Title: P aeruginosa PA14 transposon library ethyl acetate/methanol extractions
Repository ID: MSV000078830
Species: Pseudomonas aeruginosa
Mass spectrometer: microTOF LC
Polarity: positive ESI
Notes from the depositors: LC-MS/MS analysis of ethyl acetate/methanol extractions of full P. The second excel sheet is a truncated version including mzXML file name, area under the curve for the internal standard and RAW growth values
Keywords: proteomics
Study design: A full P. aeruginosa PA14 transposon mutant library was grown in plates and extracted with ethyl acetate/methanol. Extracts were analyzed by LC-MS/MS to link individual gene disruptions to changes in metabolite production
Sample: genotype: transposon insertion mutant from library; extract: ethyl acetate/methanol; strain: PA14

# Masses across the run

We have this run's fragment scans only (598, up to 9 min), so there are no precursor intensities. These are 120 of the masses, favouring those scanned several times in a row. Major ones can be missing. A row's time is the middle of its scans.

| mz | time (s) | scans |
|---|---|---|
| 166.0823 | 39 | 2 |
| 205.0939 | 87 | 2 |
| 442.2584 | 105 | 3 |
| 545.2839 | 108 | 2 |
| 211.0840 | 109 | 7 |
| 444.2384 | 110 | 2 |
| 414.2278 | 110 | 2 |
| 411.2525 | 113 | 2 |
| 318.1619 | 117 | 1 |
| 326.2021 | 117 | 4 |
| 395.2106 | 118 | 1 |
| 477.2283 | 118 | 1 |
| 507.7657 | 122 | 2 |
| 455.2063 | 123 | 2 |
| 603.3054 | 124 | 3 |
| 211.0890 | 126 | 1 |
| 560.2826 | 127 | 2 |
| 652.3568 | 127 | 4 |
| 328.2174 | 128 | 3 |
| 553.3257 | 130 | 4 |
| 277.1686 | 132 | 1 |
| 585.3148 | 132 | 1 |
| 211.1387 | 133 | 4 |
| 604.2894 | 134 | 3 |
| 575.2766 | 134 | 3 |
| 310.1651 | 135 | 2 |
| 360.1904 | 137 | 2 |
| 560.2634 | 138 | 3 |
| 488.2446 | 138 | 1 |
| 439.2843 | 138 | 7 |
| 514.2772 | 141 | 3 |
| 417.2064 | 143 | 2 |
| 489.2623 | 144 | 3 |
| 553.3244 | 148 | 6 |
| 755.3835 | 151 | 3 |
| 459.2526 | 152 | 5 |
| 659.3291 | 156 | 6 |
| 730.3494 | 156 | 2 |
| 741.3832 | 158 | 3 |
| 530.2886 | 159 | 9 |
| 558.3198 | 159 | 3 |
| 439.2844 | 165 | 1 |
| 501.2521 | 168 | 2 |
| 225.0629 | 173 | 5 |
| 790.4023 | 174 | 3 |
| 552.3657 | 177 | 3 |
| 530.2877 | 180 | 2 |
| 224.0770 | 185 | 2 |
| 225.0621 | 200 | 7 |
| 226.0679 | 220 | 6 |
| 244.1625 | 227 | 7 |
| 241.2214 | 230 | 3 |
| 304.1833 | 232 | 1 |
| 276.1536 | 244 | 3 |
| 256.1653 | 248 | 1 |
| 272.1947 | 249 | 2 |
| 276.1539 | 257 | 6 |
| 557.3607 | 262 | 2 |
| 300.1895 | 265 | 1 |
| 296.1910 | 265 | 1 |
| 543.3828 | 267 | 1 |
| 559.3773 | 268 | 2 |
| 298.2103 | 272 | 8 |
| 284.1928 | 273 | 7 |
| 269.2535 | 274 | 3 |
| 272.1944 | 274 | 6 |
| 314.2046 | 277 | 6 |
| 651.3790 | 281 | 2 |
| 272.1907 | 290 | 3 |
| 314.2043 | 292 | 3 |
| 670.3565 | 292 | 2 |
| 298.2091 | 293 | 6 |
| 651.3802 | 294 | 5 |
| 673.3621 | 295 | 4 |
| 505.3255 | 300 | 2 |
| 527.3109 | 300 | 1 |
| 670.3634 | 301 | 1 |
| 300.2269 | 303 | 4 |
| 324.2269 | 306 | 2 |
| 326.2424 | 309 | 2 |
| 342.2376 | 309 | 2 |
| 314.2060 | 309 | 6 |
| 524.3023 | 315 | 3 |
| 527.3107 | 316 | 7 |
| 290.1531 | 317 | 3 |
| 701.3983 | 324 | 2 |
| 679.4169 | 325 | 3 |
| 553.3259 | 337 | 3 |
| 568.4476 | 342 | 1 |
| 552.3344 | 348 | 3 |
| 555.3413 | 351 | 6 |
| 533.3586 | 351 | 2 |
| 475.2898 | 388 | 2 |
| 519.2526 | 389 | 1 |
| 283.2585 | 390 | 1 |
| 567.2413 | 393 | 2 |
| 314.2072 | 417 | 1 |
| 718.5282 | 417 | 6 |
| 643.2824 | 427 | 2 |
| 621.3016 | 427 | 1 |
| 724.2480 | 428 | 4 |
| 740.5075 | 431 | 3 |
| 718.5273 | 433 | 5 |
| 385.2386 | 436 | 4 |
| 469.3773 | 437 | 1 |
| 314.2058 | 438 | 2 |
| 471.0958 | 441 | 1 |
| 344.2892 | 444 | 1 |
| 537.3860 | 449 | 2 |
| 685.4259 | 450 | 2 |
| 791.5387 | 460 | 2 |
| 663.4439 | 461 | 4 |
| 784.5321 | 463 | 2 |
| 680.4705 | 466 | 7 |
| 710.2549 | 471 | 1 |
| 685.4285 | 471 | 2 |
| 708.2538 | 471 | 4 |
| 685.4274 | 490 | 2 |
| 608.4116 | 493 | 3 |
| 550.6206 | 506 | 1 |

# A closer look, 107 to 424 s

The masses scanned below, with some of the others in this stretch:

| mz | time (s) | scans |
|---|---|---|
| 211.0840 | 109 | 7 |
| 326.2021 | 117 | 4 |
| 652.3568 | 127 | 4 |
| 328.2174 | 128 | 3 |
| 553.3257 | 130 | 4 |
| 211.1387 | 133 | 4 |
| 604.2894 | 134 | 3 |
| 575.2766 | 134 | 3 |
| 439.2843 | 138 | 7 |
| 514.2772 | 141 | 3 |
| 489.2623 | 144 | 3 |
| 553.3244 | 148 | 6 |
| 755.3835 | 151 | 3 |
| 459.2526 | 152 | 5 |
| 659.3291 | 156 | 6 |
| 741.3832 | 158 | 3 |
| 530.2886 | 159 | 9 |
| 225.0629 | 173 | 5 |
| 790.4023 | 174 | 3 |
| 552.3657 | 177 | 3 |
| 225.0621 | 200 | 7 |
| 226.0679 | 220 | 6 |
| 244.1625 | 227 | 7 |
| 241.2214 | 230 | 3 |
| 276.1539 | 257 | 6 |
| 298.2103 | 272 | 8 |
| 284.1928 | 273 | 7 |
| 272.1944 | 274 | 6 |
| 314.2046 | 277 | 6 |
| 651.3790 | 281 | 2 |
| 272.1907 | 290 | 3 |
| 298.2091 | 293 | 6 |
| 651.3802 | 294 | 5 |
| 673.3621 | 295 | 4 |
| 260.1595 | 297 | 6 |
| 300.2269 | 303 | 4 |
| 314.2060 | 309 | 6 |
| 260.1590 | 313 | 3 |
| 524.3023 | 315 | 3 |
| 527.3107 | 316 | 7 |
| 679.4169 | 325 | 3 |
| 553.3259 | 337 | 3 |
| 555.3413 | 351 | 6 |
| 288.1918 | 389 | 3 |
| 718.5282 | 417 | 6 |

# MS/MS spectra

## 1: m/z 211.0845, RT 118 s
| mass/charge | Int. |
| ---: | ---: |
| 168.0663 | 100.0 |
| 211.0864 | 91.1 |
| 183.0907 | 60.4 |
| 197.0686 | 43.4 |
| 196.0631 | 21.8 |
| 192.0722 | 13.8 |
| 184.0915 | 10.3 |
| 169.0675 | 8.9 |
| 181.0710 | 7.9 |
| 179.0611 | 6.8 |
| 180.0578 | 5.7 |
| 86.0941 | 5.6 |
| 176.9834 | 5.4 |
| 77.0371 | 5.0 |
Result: Likely Pyocyanin, C[n+]1c2ccccc2nc2c([O-])cccc21 (C13H10N2O, [M+H]+). (p = 0.87). Class: Diazanaphthalenes.
Assigned peaks: m/z 77.0371 C6H5+ phenyl; m/z 179.0611 C12H7N2+; m/z 183.0907 C12H11N2+; m/z 197.0686 C12H9N2O+; m/z 211.0864 C13H11N2O+ precursor
Structure candidates for C13H10N2O [M+H]+, most likely first: Pyocyanin, C[n+]1c2ccccc2nc2c([O-])cccc21: 87%; not listed: 13%

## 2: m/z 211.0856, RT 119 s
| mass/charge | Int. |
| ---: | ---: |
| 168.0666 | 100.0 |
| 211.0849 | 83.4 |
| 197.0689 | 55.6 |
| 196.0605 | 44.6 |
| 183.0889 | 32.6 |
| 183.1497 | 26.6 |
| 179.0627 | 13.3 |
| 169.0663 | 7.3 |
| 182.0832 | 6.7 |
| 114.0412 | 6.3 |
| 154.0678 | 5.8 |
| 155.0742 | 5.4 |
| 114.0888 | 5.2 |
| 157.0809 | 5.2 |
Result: Likely Pyocyanin, C[n+]1c2ccccc2nc2c([O-])cccc21 (C13H10N2O, [M+H]+). (p = 0.86). Class: Diazanaphthalenes.
Assigned peaks: m/z 169.0663 C12H9O+; m/z 197.0689 C12H9N2O+; m/z 211.0849 C13H11N2O+ precursor
Structure candidates for C13H10N2O [M+H]+, most likely first: Pyocyanin, C[n+]1c2ccccc2nc2c([O-])cccc21: 86%; not listed: 14%

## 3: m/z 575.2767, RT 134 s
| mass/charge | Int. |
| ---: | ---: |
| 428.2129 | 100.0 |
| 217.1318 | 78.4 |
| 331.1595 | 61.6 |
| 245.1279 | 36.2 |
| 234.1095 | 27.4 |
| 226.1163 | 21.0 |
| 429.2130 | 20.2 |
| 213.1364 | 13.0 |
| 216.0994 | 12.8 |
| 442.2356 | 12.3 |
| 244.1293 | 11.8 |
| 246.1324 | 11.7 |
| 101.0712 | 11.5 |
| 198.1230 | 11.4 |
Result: Likely NC(=O)CCC(NC(=O)C1CCCN1C(=O)C1CCCN1C(=O)C(N)Cc1ccccc1)C(=O)NC(CO)C(=O)O or a close isomer (C27H38N6O8, [M+H]+). (p = 0.73). Class: Polypeptides.
Assigned peaks: m/z 101.0712 C4H9N2O+; m/z 198.1230 C9H16N3O2+; m/z 234.1095 C8H16N3O5+; m/z 244.1293 C10H18N3O4+; m/z 245.1279 C14H17N2O2+; m/z 442.2356 C24H32N3O5+

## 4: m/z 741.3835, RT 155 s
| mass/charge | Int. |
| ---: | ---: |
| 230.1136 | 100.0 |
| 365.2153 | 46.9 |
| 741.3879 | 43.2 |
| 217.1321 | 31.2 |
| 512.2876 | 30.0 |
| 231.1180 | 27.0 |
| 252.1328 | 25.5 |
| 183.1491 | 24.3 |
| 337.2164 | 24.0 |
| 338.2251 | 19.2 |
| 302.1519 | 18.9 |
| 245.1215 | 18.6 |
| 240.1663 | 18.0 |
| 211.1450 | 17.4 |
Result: Tentative composition C37H53N6O10+. This ion alone may not settle the call. (p = 0.51).
Assigned peaks: m/z 183.1491 C10H19N2O+; m/z 211.1450 C11H19N2O2+; m/z 230.1136 C9H16N3O4+; m/z 240.1663 C7H22N5O4+; m/z 741.3879 C37H53N6O10+ precursor

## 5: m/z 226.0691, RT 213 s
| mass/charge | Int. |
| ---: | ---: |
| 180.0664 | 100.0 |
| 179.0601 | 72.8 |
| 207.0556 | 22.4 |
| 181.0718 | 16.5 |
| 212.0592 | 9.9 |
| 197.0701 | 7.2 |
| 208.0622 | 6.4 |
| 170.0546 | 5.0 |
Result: Likely phenazine-1-carboxylic acid, O=C(O)c1cccc2nc3ccccc3nc12 (C13H8N2O2, [M+H]+). (p = 0.86) Class: Diazanaphthalenes. The selected precursor is its M+1 isotope peak.

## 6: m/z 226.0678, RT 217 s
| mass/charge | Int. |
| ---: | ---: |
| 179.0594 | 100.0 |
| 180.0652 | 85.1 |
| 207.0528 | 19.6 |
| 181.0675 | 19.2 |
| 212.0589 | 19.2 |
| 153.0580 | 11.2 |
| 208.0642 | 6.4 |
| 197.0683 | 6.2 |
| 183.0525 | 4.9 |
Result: Tentatively phenazine-1-carboxylic acid, O=C(O)c1cccc2nc3ccccc3nc12 (C13H8N2O2, [M+H]+). The selected precursor is its M+1 isotope peak. (p = 0.64)

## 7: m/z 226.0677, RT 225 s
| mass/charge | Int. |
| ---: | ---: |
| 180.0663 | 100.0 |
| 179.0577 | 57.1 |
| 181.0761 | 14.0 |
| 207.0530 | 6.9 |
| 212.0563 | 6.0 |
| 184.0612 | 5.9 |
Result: Likely phenazine-1-carboxylic acid, O=C(O)c1cccc2nc3ccccc3nc12 (C13H8N2O2, [M+H]+). The selected precursor is its M+1 isotope peak. (p = 0.75)

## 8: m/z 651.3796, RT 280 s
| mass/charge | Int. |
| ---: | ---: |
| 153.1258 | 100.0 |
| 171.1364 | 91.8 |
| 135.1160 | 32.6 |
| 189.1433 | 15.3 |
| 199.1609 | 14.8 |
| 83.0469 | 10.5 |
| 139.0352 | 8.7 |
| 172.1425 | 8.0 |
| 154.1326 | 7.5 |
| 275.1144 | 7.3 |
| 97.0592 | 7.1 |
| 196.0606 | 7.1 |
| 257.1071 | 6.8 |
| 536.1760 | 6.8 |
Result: Tentative composition C35H55O11+. A better scan would help confirm this. (p = 0.80).
Assigned peaks: m/z 135.1160 C10H15+; m/z 153.1258 C10H17O+; m/z 171.1364 C10H19O2+; m/z 275.1144 C12H19O7+

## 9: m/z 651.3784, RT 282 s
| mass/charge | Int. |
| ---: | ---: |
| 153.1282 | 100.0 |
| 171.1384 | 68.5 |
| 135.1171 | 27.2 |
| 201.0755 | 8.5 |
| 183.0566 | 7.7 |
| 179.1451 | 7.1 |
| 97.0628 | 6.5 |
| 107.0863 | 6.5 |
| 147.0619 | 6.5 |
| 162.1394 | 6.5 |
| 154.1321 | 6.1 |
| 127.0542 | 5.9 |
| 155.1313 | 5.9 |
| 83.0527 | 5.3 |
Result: Tentative composition C35H55O11+. (p = 0.53).
Assigned peaks: m/z 107.0863 C8H11+; m/z 127.0542 C10H7+; m/z 135.1171 C10H15+; m/z 153.1282 C10H17O+; m/z 171.1384 C10H19O2+; m/z 179.1451 C12H19O+; m/z 201.0755 C9H13O5+

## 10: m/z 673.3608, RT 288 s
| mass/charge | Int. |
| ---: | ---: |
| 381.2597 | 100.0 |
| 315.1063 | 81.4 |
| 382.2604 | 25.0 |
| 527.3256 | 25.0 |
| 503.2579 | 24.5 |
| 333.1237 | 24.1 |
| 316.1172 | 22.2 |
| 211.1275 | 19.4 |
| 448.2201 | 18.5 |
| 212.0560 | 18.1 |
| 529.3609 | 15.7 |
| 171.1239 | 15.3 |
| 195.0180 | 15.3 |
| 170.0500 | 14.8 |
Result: Tentative composition C35H54NaO11+. This ion alone may not settle the call. (p = 0.52).
Assigned peaks: m/z 527.3256 C28H47O9+

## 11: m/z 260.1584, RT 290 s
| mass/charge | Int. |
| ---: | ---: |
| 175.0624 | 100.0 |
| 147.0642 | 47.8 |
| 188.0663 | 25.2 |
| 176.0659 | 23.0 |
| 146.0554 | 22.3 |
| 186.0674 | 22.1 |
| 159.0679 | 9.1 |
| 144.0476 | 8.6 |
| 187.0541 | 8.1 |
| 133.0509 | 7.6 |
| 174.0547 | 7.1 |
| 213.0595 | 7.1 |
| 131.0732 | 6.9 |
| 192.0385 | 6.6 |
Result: Probably not a sample metabolite as such: calcium adduct ion, CaC14H24N2+. (p = 0.55)

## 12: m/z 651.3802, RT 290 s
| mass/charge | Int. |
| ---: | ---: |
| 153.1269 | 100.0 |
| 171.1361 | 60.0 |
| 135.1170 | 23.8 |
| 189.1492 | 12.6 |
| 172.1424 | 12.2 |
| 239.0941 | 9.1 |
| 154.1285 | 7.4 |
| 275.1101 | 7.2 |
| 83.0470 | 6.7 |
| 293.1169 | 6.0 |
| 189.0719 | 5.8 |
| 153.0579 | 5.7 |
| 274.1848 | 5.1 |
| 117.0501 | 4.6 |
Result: Tentative composition C35H55O11+. A better scan would help confirm this. (p = 0.81).
Assigned peaks: m/z 135.1170 C10H15+; m/z 153.1269 C10H17O+; m/z 171.1361 C10H19O2+; m/z 189.0719 C15H9+; m/z 189.1492 C10H21O3+; m/z 239.0941 C12H15O5+; m/z 275.1101 C12H19O7+; m/z 293.1169 C19H17O3+

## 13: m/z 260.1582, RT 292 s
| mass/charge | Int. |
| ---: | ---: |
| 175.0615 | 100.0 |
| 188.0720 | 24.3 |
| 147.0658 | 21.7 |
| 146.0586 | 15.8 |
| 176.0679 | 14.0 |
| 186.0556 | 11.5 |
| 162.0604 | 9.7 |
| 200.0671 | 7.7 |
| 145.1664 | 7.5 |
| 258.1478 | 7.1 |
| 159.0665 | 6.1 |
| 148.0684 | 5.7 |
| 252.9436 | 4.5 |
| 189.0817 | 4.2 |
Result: Probably not a sample metabolite as such: calcium adduct ion, CaC14H24N2+. (p = 0.55)

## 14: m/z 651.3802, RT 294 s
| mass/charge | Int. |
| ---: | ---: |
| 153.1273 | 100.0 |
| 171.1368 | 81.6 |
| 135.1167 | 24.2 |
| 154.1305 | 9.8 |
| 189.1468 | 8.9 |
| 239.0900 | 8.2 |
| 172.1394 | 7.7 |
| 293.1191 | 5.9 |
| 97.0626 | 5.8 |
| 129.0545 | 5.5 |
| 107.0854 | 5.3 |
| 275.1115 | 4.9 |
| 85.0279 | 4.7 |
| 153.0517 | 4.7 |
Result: Tentative composition C35H55O11+. A better scan would help confirm this. (p = 0.59).
Assigned peaks: m/z 85.0279 C4H5O2+; m/z 107.0854 C8H11+; m/z 129.0545 C6H9O3+; m/z 135.1167 C10H15+; m/z 153.1273 C10H17O+; m/z 171.1368 C10H19O2+; m/z 189.1468 C10H21O3+; m/z 239.0900 C12H15O5+; m/z 275.1115 C12H19O7+; m/z 293.1191 C19H17O3+

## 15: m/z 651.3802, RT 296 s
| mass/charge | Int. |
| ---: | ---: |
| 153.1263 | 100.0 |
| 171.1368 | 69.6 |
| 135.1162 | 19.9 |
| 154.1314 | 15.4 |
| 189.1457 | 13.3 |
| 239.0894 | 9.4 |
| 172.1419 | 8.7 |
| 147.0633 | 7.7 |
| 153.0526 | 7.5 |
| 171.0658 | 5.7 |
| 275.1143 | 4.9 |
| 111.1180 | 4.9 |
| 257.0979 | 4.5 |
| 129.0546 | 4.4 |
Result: Tentative composition C35H55O11+. A better scan would help confirm this. (p = 0.56).
Assigned peaks: m/z 111.1180 C8H15+; m/z 129.0546 C6H9O3+; m/z 135.1162 C10H15+; m/z 147.0633 C6H11O4+; m/z 153.1263 C10H17O+; m/z 171.0658 C8H11O4+; m/z 171.1368 C10H19O2+; m/z 239.0894 C12H15O5+; m/z 257.0979 C19H13O+; m/z 275.1143 C12H19O7+

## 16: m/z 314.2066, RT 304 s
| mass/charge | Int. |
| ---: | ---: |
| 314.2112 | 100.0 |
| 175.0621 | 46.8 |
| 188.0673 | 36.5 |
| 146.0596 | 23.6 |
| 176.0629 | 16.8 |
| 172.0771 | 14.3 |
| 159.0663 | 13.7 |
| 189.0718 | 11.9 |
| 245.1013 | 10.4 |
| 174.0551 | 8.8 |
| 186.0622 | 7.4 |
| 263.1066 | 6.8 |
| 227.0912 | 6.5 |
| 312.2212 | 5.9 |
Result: Probably not a sample metabolite as such: magnesium adduct ion, MgC16H33NOCl+. (p = 0.64)

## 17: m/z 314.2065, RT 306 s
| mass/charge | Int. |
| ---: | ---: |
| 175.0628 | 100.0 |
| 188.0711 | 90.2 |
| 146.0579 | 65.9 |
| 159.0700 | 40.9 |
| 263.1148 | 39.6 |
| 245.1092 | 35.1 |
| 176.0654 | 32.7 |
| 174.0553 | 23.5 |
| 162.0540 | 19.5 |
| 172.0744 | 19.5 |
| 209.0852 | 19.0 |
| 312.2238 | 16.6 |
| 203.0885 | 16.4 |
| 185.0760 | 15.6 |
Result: Probably not a sample metabolite as such: magnesium adduct ion, MgC16H33NOCl+. (p = 0.64)

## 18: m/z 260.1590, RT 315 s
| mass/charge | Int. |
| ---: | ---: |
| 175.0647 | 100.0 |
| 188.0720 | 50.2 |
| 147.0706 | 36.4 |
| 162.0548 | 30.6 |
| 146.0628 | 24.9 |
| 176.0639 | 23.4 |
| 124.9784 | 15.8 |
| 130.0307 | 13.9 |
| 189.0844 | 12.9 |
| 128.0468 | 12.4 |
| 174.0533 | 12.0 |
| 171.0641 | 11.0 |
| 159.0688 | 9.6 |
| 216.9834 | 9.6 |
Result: Probably not a sample metabolite as such: calcium adduct ion, CaC14H24N2+. (p = 0.55)

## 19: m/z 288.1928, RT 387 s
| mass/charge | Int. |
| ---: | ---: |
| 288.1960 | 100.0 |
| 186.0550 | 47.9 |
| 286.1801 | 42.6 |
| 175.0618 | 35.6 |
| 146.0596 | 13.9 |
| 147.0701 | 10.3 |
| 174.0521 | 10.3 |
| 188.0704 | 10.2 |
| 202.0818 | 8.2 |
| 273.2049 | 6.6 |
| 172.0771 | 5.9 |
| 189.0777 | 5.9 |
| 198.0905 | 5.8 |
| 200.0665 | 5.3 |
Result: Composition C18H26NO2+; not identified further.

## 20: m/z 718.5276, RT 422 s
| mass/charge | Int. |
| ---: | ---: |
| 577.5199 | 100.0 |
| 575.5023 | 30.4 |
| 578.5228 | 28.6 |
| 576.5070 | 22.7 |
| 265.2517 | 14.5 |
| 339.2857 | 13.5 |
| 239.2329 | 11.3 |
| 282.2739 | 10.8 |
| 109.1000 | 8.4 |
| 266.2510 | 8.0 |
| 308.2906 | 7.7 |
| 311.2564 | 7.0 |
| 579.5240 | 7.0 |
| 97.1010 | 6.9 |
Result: Tentative composition C39H75NO8P+. The selected precursor is its M+2 isotope peak. (p = 0.51)

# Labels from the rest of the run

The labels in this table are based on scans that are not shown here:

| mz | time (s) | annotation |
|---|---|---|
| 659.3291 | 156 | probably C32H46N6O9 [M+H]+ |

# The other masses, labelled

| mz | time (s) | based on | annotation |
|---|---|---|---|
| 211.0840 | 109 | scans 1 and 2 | likely Pyocyanin, C13H10N2O [M+H]+ |
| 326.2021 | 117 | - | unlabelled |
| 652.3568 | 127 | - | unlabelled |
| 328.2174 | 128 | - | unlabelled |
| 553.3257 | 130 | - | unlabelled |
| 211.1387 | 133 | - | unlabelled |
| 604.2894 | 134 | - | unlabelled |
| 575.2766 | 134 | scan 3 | likely NC(=O)CCC(NC(=O)C1CCCN1C(=O)C1CCCN1C(=O)C(N)Cc1ccccc1)C(=O)NC(CO)C(=O)O or an isomer, C27H38N6O8 [M+H]+ |
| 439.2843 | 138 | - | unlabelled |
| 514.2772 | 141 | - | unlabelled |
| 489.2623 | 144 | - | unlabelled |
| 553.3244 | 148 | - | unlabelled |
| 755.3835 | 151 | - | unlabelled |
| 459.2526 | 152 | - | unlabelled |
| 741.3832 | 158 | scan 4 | tentatively C37H53N6O10+ |
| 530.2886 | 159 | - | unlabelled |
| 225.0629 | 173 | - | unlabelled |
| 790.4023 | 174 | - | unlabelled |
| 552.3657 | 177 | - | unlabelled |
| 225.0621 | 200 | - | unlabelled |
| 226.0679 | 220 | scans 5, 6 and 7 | perhaps an isotope peak of C13H9N2O2+ |
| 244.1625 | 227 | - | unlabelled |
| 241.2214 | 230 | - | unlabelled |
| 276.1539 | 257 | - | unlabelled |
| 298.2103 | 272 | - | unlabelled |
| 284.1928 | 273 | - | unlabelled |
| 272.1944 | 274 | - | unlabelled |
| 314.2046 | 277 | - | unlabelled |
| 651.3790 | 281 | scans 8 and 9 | tentatively C35H55O11+ |
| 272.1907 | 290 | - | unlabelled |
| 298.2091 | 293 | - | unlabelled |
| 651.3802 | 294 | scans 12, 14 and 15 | tentatively C35H55O11+ |
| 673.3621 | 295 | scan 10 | tentatively C35H54NaO11+ |
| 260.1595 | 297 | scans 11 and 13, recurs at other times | probably a calcium adduct ion (perhaps background, or a peak's tail) |
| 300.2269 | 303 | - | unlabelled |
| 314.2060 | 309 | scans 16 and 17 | probably a magnesium adduct ion |
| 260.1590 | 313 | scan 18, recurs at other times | probably a calcium adduct ion (perhaps background, or a peak's tail) |
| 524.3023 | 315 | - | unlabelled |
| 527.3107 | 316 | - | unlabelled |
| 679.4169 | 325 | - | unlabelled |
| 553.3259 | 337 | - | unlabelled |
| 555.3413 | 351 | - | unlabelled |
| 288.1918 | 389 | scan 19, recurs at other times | probably C18H26NO2+ (perhaps background, or a peak's tail) |
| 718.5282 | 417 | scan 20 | perhaps an isotope peak of C39H75NO8P+ |